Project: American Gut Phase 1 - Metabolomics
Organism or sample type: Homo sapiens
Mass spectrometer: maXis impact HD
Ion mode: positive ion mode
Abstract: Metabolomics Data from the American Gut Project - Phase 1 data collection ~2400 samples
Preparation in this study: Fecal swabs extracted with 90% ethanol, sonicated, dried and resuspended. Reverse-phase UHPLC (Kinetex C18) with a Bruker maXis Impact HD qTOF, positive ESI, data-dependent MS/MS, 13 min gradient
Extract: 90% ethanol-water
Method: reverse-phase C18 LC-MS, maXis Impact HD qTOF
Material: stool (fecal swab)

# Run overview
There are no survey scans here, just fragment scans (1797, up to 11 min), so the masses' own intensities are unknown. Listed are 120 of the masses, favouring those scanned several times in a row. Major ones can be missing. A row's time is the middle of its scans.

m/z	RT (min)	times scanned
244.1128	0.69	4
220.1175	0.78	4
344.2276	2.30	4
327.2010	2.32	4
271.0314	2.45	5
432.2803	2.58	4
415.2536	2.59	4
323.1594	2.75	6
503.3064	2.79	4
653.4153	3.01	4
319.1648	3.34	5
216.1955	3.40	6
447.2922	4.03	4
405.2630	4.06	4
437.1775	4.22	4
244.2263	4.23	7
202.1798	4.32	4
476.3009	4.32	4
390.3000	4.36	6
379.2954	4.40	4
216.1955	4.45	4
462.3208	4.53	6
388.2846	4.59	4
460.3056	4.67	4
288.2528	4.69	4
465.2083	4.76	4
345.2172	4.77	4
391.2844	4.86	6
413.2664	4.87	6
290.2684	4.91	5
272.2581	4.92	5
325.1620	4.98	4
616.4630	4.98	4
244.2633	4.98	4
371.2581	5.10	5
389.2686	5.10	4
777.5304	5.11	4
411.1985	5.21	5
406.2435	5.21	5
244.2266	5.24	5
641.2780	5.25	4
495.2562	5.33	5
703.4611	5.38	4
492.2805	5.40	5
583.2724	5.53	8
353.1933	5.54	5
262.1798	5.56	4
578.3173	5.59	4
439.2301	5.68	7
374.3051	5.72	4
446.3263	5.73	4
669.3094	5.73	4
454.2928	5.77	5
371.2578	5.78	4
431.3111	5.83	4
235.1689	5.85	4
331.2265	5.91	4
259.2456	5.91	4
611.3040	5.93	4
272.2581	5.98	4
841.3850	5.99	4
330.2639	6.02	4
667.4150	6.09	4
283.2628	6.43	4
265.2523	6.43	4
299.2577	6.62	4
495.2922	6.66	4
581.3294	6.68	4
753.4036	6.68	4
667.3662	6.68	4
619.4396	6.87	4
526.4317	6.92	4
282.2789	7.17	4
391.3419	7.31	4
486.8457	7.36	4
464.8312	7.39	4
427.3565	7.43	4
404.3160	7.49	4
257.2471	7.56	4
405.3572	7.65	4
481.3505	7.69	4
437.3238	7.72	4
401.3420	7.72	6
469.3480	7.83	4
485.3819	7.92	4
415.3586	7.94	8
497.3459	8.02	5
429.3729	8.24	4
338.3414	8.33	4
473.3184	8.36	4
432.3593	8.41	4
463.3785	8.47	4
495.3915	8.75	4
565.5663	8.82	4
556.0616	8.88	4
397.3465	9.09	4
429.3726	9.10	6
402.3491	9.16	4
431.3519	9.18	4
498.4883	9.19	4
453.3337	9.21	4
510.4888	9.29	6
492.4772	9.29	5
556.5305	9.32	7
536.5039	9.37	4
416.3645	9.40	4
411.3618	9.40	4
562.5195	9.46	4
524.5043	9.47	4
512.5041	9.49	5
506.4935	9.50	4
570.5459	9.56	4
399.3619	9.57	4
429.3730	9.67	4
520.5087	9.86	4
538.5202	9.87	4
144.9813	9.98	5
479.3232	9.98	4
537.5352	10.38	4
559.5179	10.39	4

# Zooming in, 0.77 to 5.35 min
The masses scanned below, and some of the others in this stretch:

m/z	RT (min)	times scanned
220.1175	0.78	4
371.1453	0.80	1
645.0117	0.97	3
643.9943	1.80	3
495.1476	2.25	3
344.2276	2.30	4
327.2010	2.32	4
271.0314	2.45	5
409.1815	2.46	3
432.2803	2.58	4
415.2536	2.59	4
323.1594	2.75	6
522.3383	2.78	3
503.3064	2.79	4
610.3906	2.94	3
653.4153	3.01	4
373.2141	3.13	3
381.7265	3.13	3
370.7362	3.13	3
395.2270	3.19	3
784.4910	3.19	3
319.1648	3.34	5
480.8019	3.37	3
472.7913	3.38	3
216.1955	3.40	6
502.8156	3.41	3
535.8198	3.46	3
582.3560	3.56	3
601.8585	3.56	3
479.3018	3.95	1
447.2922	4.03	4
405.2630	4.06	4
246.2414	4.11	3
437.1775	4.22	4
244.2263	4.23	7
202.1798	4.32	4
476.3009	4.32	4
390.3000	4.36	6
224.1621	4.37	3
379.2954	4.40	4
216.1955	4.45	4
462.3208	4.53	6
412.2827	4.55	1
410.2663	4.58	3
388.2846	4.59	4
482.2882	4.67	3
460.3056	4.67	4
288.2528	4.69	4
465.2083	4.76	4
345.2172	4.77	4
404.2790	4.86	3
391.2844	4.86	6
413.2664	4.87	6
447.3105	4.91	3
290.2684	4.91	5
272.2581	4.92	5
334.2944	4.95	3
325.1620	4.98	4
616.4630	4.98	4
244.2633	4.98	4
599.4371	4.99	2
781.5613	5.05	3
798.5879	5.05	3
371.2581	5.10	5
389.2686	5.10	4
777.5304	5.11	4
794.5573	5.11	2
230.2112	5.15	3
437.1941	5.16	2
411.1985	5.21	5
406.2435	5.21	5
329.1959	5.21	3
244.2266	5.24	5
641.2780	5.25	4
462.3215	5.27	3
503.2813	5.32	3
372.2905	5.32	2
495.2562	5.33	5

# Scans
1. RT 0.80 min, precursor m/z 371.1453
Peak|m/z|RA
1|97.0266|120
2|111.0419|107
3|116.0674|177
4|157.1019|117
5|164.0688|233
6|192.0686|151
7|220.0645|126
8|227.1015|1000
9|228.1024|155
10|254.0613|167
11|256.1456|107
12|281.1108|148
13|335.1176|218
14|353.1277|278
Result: No confident match or formula.

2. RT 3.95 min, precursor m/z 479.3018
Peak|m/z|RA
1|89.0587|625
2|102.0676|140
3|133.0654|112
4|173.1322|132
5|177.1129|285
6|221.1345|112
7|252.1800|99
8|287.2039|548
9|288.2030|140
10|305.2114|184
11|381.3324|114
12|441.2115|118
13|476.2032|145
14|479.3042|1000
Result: Ion formula probably C27H44NO4S+. The selected precursor is its M+1 isotope peak.

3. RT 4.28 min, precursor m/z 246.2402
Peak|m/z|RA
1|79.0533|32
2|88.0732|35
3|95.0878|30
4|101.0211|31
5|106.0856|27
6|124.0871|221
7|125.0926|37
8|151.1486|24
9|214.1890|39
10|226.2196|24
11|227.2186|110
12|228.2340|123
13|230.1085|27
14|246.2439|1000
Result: Low-mass fragments fit 106.0856 C4H12NO2+.

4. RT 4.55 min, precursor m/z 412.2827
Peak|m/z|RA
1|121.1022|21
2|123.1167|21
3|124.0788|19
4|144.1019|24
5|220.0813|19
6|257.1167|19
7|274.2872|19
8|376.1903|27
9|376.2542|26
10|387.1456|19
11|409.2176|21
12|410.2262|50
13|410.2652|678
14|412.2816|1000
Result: Formula candidates: C19H43NO6P+, score 0.16; C26H38NO3+, score 0.09.

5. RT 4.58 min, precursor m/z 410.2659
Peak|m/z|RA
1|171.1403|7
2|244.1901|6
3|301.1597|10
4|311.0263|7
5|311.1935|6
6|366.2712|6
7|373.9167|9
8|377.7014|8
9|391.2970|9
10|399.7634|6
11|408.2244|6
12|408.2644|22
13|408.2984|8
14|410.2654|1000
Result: Ion formula probably C24H37NNaO3+. Another ion of the same compound would help confirm this.

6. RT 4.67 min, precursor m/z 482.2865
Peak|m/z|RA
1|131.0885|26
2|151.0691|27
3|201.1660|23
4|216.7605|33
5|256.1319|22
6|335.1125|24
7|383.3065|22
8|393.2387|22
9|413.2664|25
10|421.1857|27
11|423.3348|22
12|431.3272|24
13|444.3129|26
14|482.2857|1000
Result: Ion formula probably C27H41NNaO5+. Another ion of the same compound would help confirm this.

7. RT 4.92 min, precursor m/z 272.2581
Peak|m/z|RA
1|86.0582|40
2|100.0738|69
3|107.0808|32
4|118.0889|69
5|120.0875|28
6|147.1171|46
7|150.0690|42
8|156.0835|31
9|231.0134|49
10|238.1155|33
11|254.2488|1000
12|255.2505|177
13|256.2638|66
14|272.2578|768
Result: Ion formula probably C16H34NO2+. A better scan would help confirm this.

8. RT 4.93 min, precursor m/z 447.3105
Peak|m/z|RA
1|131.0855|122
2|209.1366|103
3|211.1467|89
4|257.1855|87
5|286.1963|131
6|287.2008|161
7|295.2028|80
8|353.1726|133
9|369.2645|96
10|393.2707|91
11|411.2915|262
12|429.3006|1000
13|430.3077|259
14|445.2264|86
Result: Assigned ions: 287.2008 C19H27O2+, 211.1467 C16H19+, 209.1366 C9H21O5+, 131.0855 C10H11+. Ion formula C27H43O5+; adduct and structure open.

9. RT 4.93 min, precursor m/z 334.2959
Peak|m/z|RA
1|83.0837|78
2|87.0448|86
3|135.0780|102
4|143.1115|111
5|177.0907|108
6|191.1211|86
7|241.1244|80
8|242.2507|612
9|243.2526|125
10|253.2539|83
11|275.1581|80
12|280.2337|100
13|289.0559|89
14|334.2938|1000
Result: Ion formula probably C18H40NO4+. A better scan would help confirm this.

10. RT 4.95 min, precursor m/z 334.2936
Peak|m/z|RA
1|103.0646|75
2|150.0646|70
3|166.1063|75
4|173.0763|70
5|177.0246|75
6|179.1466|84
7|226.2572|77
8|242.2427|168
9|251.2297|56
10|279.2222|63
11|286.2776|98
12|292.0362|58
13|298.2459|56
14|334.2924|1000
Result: Ion formula probably C18H40NO4+. A better scan would help confirm this.

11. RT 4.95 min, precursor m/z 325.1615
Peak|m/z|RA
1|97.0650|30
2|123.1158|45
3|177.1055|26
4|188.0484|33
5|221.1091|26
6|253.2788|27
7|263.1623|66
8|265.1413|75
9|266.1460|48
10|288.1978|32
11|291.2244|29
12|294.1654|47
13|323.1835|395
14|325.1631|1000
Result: Low-mass fragments fit 123.1158 C9H15+, 97.0650 C6H9O+.

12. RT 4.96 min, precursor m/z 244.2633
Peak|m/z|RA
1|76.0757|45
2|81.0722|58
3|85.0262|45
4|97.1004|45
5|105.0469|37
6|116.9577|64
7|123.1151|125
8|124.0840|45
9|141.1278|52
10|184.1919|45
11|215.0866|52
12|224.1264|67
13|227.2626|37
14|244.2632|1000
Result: Assigned product ions: 97.1004 C7H13+, 76.0757 C3H10NO+. Likely formula C15H33NO ([M+H]+, ion C15H34NO+).

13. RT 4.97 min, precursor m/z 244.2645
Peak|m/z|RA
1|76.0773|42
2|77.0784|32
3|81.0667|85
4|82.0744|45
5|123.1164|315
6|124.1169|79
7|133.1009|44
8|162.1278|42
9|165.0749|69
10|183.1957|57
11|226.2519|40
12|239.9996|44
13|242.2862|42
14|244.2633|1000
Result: Ion formula probably C15H34NO+. A better scan would help confirm this.

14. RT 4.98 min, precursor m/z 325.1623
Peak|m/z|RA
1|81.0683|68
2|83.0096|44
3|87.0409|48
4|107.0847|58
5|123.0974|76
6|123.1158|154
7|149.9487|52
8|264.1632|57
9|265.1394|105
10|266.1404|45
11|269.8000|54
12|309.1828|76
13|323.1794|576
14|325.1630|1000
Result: Losses from the precursor: C2H4O2 to 265.1394. Low-mass fragments fit 123.1158 C9H15+, 107.0847 C8H11+.

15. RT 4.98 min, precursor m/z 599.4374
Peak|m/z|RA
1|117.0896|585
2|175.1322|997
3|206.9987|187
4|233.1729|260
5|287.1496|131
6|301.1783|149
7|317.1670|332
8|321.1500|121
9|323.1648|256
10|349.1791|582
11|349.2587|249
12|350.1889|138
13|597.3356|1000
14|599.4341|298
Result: Ion formula C30H63O11+; adduct and structure open. A better scan would help confirm this.

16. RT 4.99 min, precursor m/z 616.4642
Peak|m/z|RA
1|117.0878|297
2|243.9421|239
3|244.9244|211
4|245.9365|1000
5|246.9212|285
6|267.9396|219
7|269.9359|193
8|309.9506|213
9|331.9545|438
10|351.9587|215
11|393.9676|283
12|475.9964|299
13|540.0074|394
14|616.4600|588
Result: Ion formula probably C30H66NO11+. A better scan would help confirm this. Much of the strong signal is not assigned to this ion.

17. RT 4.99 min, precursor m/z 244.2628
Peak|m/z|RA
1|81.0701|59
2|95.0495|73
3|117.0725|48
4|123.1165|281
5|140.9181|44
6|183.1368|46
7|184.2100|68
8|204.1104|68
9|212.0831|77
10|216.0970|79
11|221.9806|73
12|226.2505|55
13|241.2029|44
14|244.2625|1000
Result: Losses from the precursor: H2O to 226.2505. Ion formula probably C15H34NO+. A better scan would help confirm this.

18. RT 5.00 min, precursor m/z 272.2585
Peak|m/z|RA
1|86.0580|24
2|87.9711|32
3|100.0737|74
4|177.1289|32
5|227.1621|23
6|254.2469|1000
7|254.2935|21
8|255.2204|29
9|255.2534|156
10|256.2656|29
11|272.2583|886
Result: Losses from the precursor: H2O to 254.2469. Ion formula C16H34NO2+; adduct and structure open. A better scan would help confirm this.

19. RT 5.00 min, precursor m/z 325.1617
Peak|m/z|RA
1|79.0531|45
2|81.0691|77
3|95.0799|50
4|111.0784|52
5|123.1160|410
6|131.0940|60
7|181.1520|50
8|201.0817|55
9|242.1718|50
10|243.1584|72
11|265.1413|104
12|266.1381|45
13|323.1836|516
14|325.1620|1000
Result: Fragment formulas: 265.1413 C15H21O4+, 123.1160 C9H15+, 81.0691 C6H9+. Ion formula probably C15H26NaO6+.

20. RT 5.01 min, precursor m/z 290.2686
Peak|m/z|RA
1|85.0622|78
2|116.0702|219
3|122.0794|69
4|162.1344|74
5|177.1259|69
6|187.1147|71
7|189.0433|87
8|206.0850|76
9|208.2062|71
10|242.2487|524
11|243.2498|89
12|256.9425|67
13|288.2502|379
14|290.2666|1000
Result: Ion formula C16H36NO3+; adduct and structure open. A better scan would help confirm this.

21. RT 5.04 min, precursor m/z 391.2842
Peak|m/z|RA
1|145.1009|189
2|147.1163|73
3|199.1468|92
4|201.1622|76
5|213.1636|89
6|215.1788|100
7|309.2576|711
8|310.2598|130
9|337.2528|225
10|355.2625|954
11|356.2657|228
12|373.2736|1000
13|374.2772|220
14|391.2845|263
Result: Losses: H2O (water) to 373.2736, H4O2 (two waters) to 355.2625. [M+H]+ of 12-Ketolithocholic acid (C24H38O4); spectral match. O=C(O)CCC(C)C1CCC2C3CCC4CC(O)CCC4(C)C3CC(=O)C12C. Belongs to Lipids and lipid-like molecules > Steroids and steroid derivatives.

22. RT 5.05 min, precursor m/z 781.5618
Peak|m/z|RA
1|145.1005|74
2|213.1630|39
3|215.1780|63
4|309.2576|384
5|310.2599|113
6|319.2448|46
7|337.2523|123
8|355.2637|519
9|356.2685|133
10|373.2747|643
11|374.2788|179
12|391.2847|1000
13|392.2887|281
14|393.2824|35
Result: Ion formula C48H77O8+; adduct and structure open. A better scan would help confirm this.

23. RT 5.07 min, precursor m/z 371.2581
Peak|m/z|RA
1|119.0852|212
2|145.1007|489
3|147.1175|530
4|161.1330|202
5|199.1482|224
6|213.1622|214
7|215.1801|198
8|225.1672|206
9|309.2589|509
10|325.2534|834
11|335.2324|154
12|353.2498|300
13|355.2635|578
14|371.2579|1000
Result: Ion formula C24H35O3+; adduct and structure open. A better scan would help confirm this.

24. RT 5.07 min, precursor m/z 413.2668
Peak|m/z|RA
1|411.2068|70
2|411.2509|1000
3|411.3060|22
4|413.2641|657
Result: Comes out with scan 21, and together they fit one molecule, C24H38O4, as [M+H]+ there and [M+Na]+ here. The ion is then C24H38NaO4+.

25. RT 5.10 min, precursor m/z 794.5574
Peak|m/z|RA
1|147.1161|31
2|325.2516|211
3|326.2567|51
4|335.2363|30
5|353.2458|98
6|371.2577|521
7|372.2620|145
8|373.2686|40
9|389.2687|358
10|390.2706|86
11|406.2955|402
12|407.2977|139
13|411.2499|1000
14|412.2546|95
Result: Ion formula probably C48H76NO8+. Another ion of the same compound would help confirm this.

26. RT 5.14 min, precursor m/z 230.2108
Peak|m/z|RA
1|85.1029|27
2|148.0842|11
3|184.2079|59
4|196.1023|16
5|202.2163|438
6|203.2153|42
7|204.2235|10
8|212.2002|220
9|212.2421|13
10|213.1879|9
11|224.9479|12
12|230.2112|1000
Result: Losses from the precursor: H2O to 212.2002, CO to 202.2163. Likely formula C13H27NO2 ([M+H]+, ion C13H28NO2+). A better scan would help confirm this.

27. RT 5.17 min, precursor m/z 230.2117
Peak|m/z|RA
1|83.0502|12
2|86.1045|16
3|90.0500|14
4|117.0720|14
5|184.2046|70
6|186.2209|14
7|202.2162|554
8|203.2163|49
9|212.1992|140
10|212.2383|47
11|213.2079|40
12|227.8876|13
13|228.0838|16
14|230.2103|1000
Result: Losses from the precursor: H2O to 212.1992, CO to 202.2162, CH2O2 to 184.2046. Likely formula C13H27NO2 ([M+H]+, ion C13H28NO2+). A better scan would help confirm this.

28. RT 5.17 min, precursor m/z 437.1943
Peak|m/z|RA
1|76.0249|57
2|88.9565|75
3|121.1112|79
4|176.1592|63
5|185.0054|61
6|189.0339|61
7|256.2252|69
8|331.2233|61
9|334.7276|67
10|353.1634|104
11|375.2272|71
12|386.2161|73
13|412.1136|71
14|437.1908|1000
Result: Ion formula probably C24H30NaO6+. A better scan would help confirm this.

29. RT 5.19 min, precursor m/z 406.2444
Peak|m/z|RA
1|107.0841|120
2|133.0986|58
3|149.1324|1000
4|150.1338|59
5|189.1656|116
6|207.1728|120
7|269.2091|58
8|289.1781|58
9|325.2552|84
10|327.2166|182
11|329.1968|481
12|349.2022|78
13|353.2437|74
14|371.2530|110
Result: Likely formula C19H32O8 ([M+NH4]+, ion C19H36NO8+). A better scan would help confirm this.

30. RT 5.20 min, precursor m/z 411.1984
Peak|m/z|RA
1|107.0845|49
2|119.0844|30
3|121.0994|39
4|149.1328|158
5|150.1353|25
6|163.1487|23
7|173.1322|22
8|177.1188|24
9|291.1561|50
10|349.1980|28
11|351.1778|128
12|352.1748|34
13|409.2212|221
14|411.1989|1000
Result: Comes out with scan 29, and the two masses fit one molecule, C19H32O8, as [M+NH4]+ there and [M+Na]+ here. That would make the ion C19H32NaO8+.

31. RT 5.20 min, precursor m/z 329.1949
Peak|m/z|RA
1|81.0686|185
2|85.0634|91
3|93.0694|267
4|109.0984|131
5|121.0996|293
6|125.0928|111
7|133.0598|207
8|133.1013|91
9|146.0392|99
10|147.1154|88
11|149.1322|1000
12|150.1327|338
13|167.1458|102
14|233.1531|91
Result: Losses from the precursor: C6H12O6 to 149.1322. Assigned ions: 149.1322 C11H17+, 133.1013 C10H13+, 93.0694 C7H9+, 81.0686 C6H9+. Ion formula probably C17H29O6+.

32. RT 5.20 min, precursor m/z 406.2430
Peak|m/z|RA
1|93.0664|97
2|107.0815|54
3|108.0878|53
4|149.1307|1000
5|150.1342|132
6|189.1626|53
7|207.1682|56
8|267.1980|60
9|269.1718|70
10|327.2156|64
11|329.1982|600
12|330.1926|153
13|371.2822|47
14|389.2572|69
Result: Ion formula probably C19H36NO8+. A better scan would help confirm this. Much of the strong signal is not assigned to this ion.

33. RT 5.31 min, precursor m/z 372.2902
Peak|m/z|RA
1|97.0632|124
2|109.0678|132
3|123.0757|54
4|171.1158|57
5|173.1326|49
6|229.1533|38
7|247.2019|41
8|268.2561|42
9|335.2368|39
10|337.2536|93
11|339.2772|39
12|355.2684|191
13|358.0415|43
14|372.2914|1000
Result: Low-mass fragments fit 173.1326 C13H17+, 171.1158 C13H15+.

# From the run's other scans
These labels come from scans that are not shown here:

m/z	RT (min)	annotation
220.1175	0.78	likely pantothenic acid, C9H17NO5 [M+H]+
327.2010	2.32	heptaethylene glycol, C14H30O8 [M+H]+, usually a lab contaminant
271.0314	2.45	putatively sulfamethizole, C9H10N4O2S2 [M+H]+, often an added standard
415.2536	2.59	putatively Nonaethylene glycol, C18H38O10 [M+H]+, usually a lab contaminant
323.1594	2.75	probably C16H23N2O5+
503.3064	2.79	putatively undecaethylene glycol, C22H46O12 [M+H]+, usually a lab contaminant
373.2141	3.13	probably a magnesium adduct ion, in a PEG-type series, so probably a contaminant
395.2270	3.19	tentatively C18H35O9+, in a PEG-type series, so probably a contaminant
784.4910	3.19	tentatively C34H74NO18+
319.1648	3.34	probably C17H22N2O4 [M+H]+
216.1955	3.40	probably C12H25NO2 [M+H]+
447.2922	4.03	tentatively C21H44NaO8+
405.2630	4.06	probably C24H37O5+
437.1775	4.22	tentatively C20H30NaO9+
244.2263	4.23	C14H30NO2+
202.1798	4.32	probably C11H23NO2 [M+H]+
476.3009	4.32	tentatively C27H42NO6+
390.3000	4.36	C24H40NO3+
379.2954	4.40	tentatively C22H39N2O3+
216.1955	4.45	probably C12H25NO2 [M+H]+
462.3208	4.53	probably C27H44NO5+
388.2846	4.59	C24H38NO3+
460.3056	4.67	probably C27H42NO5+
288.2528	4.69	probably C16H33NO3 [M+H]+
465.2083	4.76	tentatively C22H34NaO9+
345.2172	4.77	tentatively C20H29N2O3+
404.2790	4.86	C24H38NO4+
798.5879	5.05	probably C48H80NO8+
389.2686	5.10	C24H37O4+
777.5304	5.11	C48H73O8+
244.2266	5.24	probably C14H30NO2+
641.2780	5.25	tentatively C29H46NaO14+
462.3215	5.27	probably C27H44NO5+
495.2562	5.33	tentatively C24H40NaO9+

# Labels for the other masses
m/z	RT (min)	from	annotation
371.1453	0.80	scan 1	no label
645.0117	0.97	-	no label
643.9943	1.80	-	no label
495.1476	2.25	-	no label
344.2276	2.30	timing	probably [M+NH4]+ of the molecule that gives 327.2010 (heptaethylene glycol), usually a lab contaminant
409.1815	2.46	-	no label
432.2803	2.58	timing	probably [M+NH4]+ of the molecule that gives 415.2536 (putatively Nonaethylene glycol), usually a lab contaminant
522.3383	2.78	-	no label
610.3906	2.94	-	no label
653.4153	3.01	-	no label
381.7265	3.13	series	likely a PEG-type polymer or detergent, in a series 44.026 Da apart in neutral mass
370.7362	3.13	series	likely a PEG-type polymer or detergent, in a series 44.026 Da apart in neutral mass
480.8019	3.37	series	likely a PEG-type polymer or detergent, in a series 44.026 Da apart in neutral mass
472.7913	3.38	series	likely a PEG-type polymer or detergent, in a series 44.026 Da apart in neutral mass
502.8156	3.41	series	likely a PEG-type polymer or detergent, in a series 44.026 Da apart in neutral mass
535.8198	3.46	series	likely a PEG-type polymer or detergent, in a series 44.026 Da apart in neutral mass
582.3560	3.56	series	likely a PEG-type polymer or detergent, in a series 44.026 Da apart in neutral mass
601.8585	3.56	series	likely a PEG-type polymer or detergent, in a series 44.026 Da apart in neutral mass
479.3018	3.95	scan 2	perhaps an isotope peak of C27H44NO4S+
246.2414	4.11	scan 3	no label
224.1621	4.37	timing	probably [M+Na]+ of the molecule that gives 202.1798 (C11H23NO2)
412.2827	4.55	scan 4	no label
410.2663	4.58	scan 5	tentatively C24H37NNaO3+
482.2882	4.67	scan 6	tentatively C27H41NNaO5+
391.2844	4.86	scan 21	putatively 12-Ketolithocholic acid, C24H38O4 [M+H]+
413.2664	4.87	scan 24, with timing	probably [M+Na]+ of the molecule that gives 391.2844 (putatively 12-Ketolithocholic acid)
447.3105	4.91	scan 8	probably C27H43O5+
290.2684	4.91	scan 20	probably C16H36NO3+
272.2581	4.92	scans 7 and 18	tentatively C16H34NO2+
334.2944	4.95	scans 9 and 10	tentatively C18H40NO4+
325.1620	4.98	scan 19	tentatively C15H26NaO6+
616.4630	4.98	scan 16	tentatively C30H66NO11+ (the spectrum may be mixed)
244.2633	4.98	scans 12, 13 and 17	probably C15H33NO [M+H]+
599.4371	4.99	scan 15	probably C30H63O11+
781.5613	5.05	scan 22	probably C48H77O8+
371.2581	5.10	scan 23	probably C24H35O3+
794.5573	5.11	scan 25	tentatively C48H76NO8+
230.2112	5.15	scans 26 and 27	probably C13H27NO2 [M+H]+
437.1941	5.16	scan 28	tentatively C24H30NaO6+
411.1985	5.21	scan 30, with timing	probably [M+Na]+ of the molecule that gives 406.2435 (C19H32O8)
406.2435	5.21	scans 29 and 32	probably C19H32O8 [M+NH4]+
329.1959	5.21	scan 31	tentatively C17H29O6+
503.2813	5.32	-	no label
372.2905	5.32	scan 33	no label

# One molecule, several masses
- At 2.32 min, 2 masses probably come from one molecule, heptaethylene glycol (C14H30O8), usually a lab contaminant: 327.2010 [M+H]+ and 344.2276 [M+NH4]+.
- At 2.59 min, 2 masses probably come from one molecule, putatively Nonaethylene glycol (C18H38O10), usually a lab contaminant: 415.2536 [M+H]+ and 432.2803 [M+NH4]+.
- At 4.32 min, 2 masses probably come from one molecule, C11H23NO2: 202.1798 [M+H]+ and 224.1621 [M+Na]+.
- At 4.86 min, 2 masses probably come from one molecule, putatively 12-Ketolithocholic acid (C24H38O4): 391.2844 [M+H]+ and 413.2664 [M+Na]+.
- At 5.21 min, 2 masses probably come from one molecule, C19H32O8: 406.2435 [M+NH4]+ and 411.1985 [M+Na]+.